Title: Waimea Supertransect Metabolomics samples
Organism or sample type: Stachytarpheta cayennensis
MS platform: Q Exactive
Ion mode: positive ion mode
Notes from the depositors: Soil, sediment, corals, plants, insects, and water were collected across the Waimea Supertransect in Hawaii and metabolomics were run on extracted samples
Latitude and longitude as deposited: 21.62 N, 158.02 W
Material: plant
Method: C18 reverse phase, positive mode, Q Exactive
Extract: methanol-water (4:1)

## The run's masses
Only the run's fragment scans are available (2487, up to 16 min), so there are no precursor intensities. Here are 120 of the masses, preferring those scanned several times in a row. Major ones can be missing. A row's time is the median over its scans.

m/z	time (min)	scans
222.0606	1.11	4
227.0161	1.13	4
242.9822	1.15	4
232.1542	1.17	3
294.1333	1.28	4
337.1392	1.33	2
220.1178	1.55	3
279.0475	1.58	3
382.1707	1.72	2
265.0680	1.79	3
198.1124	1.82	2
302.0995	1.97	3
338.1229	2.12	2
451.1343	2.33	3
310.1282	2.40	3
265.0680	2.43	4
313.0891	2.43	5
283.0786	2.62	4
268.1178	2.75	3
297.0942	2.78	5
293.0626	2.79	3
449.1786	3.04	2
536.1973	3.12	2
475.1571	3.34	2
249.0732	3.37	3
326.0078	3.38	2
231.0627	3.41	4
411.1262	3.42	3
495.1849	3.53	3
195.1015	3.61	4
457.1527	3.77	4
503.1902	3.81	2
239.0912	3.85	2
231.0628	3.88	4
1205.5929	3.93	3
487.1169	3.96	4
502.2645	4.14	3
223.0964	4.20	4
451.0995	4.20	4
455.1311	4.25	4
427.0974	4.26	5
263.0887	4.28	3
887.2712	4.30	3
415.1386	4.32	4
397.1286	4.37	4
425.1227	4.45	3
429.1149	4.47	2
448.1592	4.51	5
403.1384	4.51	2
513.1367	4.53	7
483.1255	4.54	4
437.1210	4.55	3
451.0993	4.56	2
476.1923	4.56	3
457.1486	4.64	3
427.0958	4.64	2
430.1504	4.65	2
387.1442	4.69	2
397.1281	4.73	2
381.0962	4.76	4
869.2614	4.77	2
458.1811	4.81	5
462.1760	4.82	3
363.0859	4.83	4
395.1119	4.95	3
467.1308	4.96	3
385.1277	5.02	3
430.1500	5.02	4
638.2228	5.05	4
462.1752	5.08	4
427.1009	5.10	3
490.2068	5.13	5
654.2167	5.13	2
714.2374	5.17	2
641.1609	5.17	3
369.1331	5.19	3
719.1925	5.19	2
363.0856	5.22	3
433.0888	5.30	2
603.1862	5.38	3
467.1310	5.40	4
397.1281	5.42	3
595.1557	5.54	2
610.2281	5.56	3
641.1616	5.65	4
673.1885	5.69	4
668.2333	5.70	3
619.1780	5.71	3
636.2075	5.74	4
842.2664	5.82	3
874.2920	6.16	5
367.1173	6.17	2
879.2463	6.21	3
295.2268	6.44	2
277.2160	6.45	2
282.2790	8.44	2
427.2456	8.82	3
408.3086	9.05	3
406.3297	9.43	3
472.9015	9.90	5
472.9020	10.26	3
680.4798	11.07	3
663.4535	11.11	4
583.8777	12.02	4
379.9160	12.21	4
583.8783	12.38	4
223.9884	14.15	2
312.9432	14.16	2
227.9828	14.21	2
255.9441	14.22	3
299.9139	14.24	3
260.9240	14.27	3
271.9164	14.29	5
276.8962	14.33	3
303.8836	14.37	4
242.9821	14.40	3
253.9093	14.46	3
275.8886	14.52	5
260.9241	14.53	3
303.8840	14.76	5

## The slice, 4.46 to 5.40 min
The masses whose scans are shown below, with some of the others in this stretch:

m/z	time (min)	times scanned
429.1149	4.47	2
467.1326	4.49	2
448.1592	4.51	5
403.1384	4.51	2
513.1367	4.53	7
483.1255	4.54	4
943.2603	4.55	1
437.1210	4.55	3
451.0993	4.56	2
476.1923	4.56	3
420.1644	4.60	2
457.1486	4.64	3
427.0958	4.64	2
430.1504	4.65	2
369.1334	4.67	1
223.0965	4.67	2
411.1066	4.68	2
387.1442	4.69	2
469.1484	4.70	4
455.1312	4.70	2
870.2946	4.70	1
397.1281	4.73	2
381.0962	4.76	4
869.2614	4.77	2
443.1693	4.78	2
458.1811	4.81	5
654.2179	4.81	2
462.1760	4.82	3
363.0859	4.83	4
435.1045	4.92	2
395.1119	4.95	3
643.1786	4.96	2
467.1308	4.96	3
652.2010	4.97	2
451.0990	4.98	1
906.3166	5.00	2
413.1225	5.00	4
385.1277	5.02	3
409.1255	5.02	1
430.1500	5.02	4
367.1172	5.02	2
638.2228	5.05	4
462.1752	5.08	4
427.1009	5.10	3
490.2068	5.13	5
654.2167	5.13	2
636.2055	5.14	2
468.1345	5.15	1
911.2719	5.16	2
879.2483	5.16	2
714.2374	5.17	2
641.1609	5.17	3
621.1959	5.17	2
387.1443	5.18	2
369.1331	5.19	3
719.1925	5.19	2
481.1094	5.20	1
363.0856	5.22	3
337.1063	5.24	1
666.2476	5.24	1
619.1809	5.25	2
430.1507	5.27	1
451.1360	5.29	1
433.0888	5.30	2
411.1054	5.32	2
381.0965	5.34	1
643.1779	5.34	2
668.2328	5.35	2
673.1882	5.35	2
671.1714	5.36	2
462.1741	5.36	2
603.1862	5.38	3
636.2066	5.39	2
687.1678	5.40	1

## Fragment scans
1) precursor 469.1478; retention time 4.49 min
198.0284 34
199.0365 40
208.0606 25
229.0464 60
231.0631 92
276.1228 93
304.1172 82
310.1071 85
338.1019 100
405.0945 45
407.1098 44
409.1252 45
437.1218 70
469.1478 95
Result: Precursor loses CH4O to 437.1218.

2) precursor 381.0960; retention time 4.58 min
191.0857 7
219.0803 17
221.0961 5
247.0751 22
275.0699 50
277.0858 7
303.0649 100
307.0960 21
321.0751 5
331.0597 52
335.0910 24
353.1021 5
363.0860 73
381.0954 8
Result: Tentative composition C21H17O7+.

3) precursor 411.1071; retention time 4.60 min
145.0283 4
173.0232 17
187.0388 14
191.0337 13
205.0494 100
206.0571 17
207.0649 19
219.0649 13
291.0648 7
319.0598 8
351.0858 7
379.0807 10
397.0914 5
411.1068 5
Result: Tentative composition C22H19O8+. Estimated probability 0.52.
Peaks:
145.0283 C9H5O2+
187.0388 C11H7O3+
191.0337 C10H7O4+
205.0494 C11H9O4+
206.0571 C11H10O4+•
207.0649 C11H11O4+
219.0649 C12H11O4+ (C10H8O4 lost)
411.1068 C22H19O8+ precursor

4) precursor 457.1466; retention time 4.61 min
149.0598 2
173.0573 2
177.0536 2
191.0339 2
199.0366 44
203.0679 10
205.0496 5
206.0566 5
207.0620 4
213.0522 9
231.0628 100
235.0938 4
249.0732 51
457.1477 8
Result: Ion C22H26NaO9+, likely [M+Na]+ of C22H26O9; structure open. Estimated probability 0.82.
Peaks:
199.0366 C10H8NaO3+
203.0679 C10H12NaO3+
205.0496 C11H9O4+
213.0522 C11H10NaO3+
231.0628 C11H12NaO4+
249.0732 C11H14NaO5+
457.1477 C22H26NaO9+ precursor

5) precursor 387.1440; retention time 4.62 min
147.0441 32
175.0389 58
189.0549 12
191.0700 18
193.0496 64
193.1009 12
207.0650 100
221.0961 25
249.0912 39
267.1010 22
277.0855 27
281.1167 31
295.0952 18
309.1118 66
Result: Ion C21H23O7+, likely [M+H]+ of C21H22O7; structure open. Estimated probability 0.75.
Peaks:
147.0441 C9H7O2+
175.0389 C10H7O3+
189.0549 C11H9O3+ (C10H14O4 lost)
191.0700 C11H11O3+ (C10H12O4 lost)
193.0496 C10H9O4+ (C11H14O3 lost)
193.1009 C15H13+ (C6H10O7 lost)
207.0650 C11H11O4+ (C10H12O3 lost)
221.0961 C16H13O+ (C5H10O6 lost)
249.0912 C17H13O2+ (C4H10O5 lost)

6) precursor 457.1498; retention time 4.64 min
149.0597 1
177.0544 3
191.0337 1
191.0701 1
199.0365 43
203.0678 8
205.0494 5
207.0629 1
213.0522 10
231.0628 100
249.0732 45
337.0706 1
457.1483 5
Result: Tentative composition C24H25O9+. Another ion of the same compound would help confirm this. Much of the strong signal is not assigned to this ion.

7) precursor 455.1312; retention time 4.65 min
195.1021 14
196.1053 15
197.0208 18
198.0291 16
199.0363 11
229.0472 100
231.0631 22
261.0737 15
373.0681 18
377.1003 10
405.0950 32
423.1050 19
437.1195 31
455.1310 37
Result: Tentative composition C22H24NaO9+. Estimated probability 0.66.
Peaks:
195.1021 C11H15O3+
197.0208 C10H6NaO3+
198.0291 C10H7NaO3+•
199.0363 C10H8NaO3+
229.0472 C11H10NaO4+
231.0631 C11H12NaO4+
261.0737 C12H14NaO5+ (C10H10O4 lost)
377.1003 C20H18NaO6+ (C2H6O3 lost)
423.1050 C21H20NaO8+ (CH4O lost)
455.1310 C22H24NaO9+ precursor

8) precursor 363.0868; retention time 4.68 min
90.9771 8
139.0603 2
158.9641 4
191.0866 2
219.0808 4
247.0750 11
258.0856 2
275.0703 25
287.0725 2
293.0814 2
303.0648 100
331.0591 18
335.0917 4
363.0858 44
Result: Tentative composition C21H15O6+.

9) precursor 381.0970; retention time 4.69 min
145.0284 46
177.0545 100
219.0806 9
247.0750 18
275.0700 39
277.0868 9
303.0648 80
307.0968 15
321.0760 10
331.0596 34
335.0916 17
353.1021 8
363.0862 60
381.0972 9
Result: Tentative composition C21H17O7+. Estimated probability 0.66.
Peaks:
145.0284 C9H5O2+
177.0545 C10H9O3+
219.0806 C16H11O+ (C5H6O6 lost)
247.0750 C17H11O2+ (C4H6O5 lost)
275.0700 C18H11O3+ (C3H6O4 lost)
277.0868 C18H13O3+ (C3H4O4 lost)
307.0968 C19H15O4+ (C2H2O3 lost)
321.0760 C19H13O5+ (C2H4O2 lost)
335.0916 C20H15O5+ (CH2O2 lost)
353.1021 C20H17O6+ (CO lost)
363.0862 C21H15O6+ (H2O lost)
381.0972 C21H17O7+ precursor

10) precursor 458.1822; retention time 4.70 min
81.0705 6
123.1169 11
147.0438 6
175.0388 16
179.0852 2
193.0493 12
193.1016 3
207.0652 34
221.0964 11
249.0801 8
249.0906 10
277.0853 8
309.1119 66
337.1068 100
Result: By mass alone: 123.1169 C9H15+, 81.0705 C6H9+.

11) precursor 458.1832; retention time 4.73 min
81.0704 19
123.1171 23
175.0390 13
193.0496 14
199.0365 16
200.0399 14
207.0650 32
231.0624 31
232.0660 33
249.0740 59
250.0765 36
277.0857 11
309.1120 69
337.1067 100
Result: By mass alone: 123.1171 C9H15+, 81.0704 C6H9+.

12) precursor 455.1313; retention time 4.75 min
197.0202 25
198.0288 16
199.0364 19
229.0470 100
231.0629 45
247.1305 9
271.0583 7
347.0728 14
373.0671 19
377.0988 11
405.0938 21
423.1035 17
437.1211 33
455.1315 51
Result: Tentative composition C22H24NaO9+. Estimated probability 0.66.
Peaks:
198.0288 C10H7NaO3+•
199.0364 C10H8NaO3+
229.0470 C11H10NaO4+
231.0629 C11H12NaO4+
271.0583 C13H12NaO5+ (C9H12O4 lost)
437.1211 C22H22NaO8+ (H2O lost)
455.1315 C22H24NaO9+ precursor

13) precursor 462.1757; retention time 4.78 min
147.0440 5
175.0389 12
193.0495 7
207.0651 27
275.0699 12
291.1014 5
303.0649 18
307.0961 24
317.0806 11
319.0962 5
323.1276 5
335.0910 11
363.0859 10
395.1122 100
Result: Ion C23H28NO9+, likely [M+NH4]+ of C23H24O9; structure open.

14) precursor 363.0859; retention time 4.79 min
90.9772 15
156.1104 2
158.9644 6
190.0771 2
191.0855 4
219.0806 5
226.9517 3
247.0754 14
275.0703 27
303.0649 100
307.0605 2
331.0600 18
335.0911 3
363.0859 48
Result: Tentative composition C21H15O6+.

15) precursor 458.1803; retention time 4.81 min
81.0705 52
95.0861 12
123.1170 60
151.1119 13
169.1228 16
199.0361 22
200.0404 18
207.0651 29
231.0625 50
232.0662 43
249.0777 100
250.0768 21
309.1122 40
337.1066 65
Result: Tentative composition C24H28NO8+. A better scan would help confirm this.

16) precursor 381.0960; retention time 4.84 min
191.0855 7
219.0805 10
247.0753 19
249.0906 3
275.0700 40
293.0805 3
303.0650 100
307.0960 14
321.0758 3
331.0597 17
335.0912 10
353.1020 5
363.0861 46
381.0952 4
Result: Tentative composition C21H17O7+. Estimated probability 0.66.
Peaks:
191.0855 C15H11+ (C6H6O7 lost)
219.0805 C16H11O+ (C5H6O6 lost)
247.0753 C17H11O2+ (C4H6O5 lost)
275.0700 C18H11O3+ (C3H6O4 lost)
303.0650 C19H11O4+ (C2H6O3 lost)
335.0912 C20H15O5+ (CH2O2 lost)
353.1020 C20H17O6+ (CO lost)
363.0861 C21H15O6+ (H2O lost)
381.0952 C21H17O7+ precursor

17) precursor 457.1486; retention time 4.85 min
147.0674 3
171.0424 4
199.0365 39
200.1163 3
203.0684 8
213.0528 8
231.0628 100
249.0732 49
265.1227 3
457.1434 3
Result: Ion C22H26NaO9+, likely [M+Na]+ of C22H26O9; structure open. Estimated probability 0.82.
Peaks:
199.0365 C10H8NaO3+
203.0684 C10H12NaO3+
213.0528 C11H10NaO3+
231.0628 C11H12NaO4+
249.0732 C11H14NaO5+
457.1434 C22H26NaO9+ precursor

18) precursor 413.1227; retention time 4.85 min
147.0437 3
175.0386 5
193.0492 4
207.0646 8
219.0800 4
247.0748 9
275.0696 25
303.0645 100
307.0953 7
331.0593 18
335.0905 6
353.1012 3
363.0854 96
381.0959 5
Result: Ion formula C22H21O8+; adduct and structure open.

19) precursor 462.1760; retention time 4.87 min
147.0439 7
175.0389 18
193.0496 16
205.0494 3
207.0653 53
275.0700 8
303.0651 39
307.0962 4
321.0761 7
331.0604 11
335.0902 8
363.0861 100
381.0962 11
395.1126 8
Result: Ion formula C23H28NO9+; adduct and structure open. A better scan would help confirm this.

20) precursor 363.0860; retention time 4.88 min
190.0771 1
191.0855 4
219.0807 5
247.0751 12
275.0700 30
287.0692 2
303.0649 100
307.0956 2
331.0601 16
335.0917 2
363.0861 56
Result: Tentative composition C21H15O6+. Estimated probability 0.81.
Peaks:
219.0807 C16H11O+ (C5H4O5 lost)
247.0751 C17H11O2+ (C4H4O4 lost)
275.0700 C18H11O3+ (C3H4O3 lost)
303.0649 C19H11O4+ (C2H4O2 lost)
331.0601 C20H11O5+ (CH4O lost)
363.0861 C21H15O6+ precursor

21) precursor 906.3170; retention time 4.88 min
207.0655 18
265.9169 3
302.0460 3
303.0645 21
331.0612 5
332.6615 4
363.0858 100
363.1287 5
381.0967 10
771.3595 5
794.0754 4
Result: Tentative composition C46H52NO18+. Another ion of the same compound would help confirm this.

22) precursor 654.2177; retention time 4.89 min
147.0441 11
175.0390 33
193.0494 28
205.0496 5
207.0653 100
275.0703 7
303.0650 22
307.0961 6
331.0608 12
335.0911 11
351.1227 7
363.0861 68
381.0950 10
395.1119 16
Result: Ion C33H36NO13+, likely [M+NH4]+ of C33H32O13; structure open. Estimated probability 0.89.
Peaks:
147.0441 C9H7O2+
175.0390 C10H7O3+
193.0494 C10H9O4+
205.0496 C11H9O4+
207.0653 C11H11O4+
275.0703 C18H11O3+
303.0650 C19H11O4+
331.0608 C20H11O5+
351.1227 C21H19O5+
363.0861 C21H15O6+

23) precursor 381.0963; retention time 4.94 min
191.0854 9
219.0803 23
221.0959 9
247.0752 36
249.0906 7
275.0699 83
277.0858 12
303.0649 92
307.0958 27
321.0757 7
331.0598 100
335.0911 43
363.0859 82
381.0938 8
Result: Tentative composition C21H17O7+.

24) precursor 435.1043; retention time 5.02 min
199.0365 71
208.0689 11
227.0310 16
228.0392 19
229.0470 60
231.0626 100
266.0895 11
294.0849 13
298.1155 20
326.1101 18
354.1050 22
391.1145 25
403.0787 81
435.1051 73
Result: Ion formula C22H20NaO8+; adduct and structure open. Possibly formed in the source. Estimated probability 0.92.
Peaks:
199.0365 C10H8NaO3+
228.0392 C11H9NaO4+•
229.0470 C11H10NaO4+
231.0626 C11H12NaO4+
403.0787 C21H16NaO7+ (CH4O lost)
435.1051 C22H20NaO8+ precursor

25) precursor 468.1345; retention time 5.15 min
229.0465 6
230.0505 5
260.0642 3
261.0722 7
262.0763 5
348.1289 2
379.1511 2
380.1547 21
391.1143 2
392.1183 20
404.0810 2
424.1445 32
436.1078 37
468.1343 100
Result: Tentative composition C23H24NaO9+. The selected precursor is its M+1 isotope peak.

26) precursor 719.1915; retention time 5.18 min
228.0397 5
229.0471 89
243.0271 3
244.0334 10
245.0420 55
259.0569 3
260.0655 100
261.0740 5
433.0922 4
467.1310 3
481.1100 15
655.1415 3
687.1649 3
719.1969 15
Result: Ion C35H36NaO15+, likely [M+Na]+ of C35H36O15; structure open. Another ion of the same compound would help confirm this. Estimated probability 0.73.
Peaks:
229.0471 C11H10NaO4+
245.0420 C11H10NaO5+
260.0655 C12H13NaO5+•
261.0740 C12H14NaO5+
433.0922 C24H17O8+
719.1969 C35H36NaO15+ precursor

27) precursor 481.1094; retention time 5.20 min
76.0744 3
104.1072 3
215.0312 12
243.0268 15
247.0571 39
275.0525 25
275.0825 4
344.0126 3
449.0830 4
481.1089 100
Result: By mass alone: 104.1072 C5H14NO+. Tentative formulas, best first: C17H23N4NaO9P+, score 0.25.

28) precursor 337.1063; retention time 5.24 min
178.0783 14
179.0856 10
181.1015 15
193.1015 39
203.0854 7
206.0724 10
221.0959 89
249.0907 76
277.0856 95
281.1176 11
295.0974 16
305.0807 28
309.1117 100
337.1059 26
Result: Tentative composition C20H17O5+. Estimated probability 0.66.
Peaks:
178.0783 C14H10+•
179.0856 C14H11+ (C6H6O5 lost)
181.1015 C14H13+ (C6H4O5 lost)
193.1015 C15H13+ (C5H4O5 lost)
203.0854 C16H11+ (C4H6O5 lost)
221.0959 C16H13O+ (C4H4O4 lost)
249.0907 C17H13O2+ (C3H4O3 lost)
277.0856 C18H13O3+ (C2H4O2 lost)
281.1176 C18H17O3+ (C2O2 lost)
295.0974 C18H15O4+ (C2H2O lost)
305.0807 C19H13O4+ (CH4O lost)
337.1059 C20H17O5+ precursor

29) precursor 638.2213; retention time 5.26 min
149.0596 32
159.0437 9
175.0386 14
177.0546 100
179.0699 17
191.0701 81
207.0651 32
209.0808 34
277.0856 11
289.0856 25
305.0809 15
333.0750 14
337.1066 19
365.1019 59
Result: Ion C33H36NO12+, likely [M+NH4]+ of C33H32O12; structure open. Estimated probability 0.91.
Peaks:
149.0596 C9H9O2+
159.0437 C10H7O2+
175.0386 C10H7O3+
177.0546 C10H9O3+
179.0699 C10H11O3+
191.0701 C11H11O3+
207.0651 C11H11O4+
209.0808 C11H13O4+
277.0856 C18H13O3+
289.0856 C19H13O3+
305.0809 C19H13O4+
365.1019 C21H17O6+

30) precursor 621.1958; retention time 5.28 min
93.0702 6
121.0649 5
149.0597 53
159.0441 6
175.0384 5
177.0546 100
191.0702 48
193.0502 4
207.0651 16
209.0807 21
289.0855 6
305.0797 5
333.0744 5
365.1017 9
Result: Ion C33H33O12+, likely [M+H]+ of C33H32O12; structure open. Another ion of the same compound would help confirm this. Estimated probability 0.75.
Peaks:
93.0702 C7H9+
121.0649 C8H9O+
149.0597 C9H9O2+
159.0441 C10H7O2+
175.0384 C10H7O3+
177.0546 C10H9O3+
191.0702 C11H11O3+
207.0651 C11H11O4+
209.0807 C11H13O4+

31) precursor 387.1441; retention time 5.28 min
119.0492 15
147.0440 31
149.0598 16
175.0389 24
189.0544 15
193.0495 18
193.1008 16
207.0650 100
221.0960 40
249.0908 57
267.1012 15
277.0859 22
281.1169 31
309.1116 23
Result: Ion C21H23O7+, likely [M+H]+ of C21H22O7; structure open. Estimated probability 0.70.
Peaks:
119.0492 C8H7O+
147.0440 C9H7O2+
149.0598 C9H9O2+
175.0389 C10H7O3+
189.0544 C11H9O3+ (C10H14O4 lost)
193.0495 C10H9O4+ (C11H14O3 lost)
193.1008 C15H13+ (C6H10O7 lost)
207.0650 C11H11O4+ (C10H12O3 lost)
221.0960 C16H13O+ (C5H10O6 lost)
249.0908 C17H13O2+ (C4H10O5 lost)
267.1012 C17H15O3+ (C4H8O4 lost)
277.0859 C18H13O3+
281.1169 C18H17O3+ (C3H6O4 lost)

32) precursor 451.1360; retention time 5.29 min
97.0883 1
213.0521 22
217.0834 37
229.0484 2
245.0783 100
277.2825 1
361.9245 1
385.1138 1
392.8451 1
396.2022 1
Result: Ion C23H24NaO8+, likely [M+Na]+ of C23H24O8; structure open. Estimated probability 0.87.
Peaks:
213.0521 C11H10NaO3+
217.0834 C11H14NaO3+
245.0783 C12H14NaO4+

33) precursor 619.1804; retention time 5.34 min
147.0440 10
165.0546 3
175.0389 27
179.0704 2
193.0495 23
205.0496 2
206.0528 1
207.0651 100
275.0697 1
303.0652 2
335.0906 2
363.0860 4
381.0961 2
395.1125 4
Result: Tentative composition C33H31O12+. Estimated probability 0.75.
Peaks:
147.0440 C9H7O2+
175.0389 C10H7O3+
193.0495 C10H9O4+
207.0651 C11H11O4+
395.1125 C22H19O7+

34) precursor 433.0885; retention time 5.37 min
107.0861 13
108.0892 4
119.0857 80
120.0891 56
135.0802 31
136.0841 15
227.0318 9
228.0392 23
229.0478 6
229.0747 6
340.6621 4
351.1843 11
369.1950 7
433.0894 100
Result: Ion C22H18NaO8+, likely [M+Na]+ of C22H18O8; structure open. Estimated probability 0.92.
Peaks:
107.0861 C8H11+
119.0857 C9H11+
135.0802 C9H11O+
227.0318 C11H8NaO4+
228.0392 C11H9NaO4+•
229.0478 C11H10NaO4+
433.0894 C22H18NaO8+ precursor

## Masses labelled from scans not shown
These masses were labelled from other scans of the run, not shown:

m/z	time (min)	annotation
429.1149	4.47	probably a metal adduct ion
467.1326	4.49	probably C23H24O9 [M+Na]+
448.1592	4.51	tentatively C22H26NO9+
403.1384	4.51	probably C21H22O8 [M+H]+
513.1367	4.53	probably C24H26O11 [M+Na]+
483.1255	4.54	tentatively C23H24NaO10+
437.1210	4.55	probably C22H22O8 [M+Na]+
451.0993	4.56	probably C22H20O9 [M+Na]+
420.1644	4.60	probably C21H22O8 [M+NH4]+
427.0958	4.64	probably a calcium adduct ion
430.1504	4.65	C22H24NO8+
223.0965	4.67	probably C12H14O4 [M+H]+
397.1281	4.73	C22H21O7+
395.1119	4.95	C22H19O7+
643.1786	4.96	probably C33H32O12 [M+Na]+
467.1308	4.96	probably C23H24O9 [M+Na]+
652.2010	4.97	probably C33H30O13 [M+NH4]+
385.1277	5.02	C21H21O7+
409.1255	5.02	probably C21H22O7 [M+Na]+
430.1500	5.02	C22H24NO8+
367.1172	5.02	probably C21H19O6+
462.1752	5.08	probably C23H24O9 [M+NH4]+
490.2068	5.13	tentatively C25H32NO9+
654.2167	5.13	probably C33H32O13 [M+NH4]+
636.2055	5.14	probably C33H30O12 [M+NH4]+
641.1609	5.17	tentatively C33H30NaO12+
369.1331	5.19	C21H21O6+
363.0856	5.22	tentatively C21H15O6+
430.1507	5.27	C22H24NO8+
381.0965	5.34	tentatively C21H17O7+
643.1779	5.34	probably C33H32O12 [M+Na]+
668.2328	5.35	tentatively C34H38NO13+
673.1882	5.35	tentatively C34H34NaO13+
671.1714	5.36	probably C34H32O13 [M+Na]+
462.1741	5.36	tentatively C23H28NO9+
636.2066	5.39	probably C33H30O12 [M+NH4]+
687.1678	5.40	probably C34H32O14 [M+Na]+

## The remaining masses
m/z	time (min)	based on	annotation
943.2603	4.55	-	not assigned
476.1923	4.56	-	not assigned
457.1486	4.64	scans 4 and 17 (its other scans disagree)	probably C22H26O9 [M+Na]+
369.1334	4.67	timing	probably [M+H-H2O]+ of the molecule that gives 387.1442 (C21H22O7)
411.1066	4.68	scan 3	tentatively C22H19O8+
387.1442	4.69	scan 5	probably C21H22O7 [M+H]+
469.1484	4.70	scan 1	not assigned
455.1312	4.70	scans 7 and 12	tentatively C22H24NaO9+
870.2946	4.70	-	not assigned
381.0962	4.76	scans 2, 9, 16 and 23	tentatively C21H17O7+
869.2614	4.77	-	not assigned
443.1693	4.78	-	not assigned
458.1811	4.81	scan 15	tentatively C24H28NO8+
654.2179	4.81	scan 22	probably C33H32O13 [M+NH4]+
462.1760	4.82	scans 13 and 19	probably C23H24O9 [M+NH4]+
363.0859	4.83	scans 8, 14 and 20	tentatively C21H15O6+
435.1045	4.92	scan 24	probably C22H20NaO8+
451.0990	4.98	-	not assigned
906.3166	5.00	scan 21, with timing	probably [2M+NH4]+ of the molecule that gives 462.1752 (C23H24O9)
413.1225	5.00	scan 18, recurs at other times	probably C22H21O8+ (perhaps background, or a peak's tail)
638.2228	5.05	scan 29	probably C33H32O12 [M+NH4]+
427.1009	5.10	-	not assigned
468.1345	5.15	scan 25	perhaps an isotope peak of C23H24NaO9+
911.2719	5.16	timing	probably [2M+Na]+ of the molecule that gives 462.1752 (C23H24O9)
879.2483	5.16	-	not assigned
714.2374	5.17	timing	probably [M+NH4]+ of the molecule that gives 719.1925 (C35H36O15)
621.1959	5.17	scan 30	probably C33H32O12 [M+H]+
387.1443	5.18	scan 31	probably C21H22O7 [M+H]+
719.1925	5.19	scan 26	probably C35H36O15 [M+Na]+
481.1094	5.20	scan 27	not assigned
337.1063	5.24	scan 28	tentatively C20H17O5+
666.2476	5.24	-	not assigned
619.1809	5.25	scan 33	tentatively C33H31O12+
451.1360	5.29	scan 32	probably C23H24O8 [M+Na]+
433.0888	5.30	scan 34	probably C22H18O8 [M+Na]+
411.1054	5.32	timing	probably [M+H]+ of the molecule that gives 433.0888 (C22H18O8)
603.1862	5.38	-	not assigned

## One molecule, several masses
- At 4.69 min, 2 masses probably come from one molecule, C21H22O7: 387.1442 [M+H]+ and 369.1334 [M+H-H2O]+.
- At 5.08 min, 3 masses probably come from one molecule, C23H24O9: 462.1752 [M+NH4]+, 911.2719 [2M+Na]+ and 906.3166 [2M+NH4]+.
- At 5.19 min, 2 masses probably come from one molecule, C35H36O15: 719.1925 [M+Na]+ and 714.2374 [M+NH4]+.
- At 5.30 min, 2 masses probably come from one molecule, C22H18O8: 433.0888 [M+Na]+ and 411.1054 [M+H]+.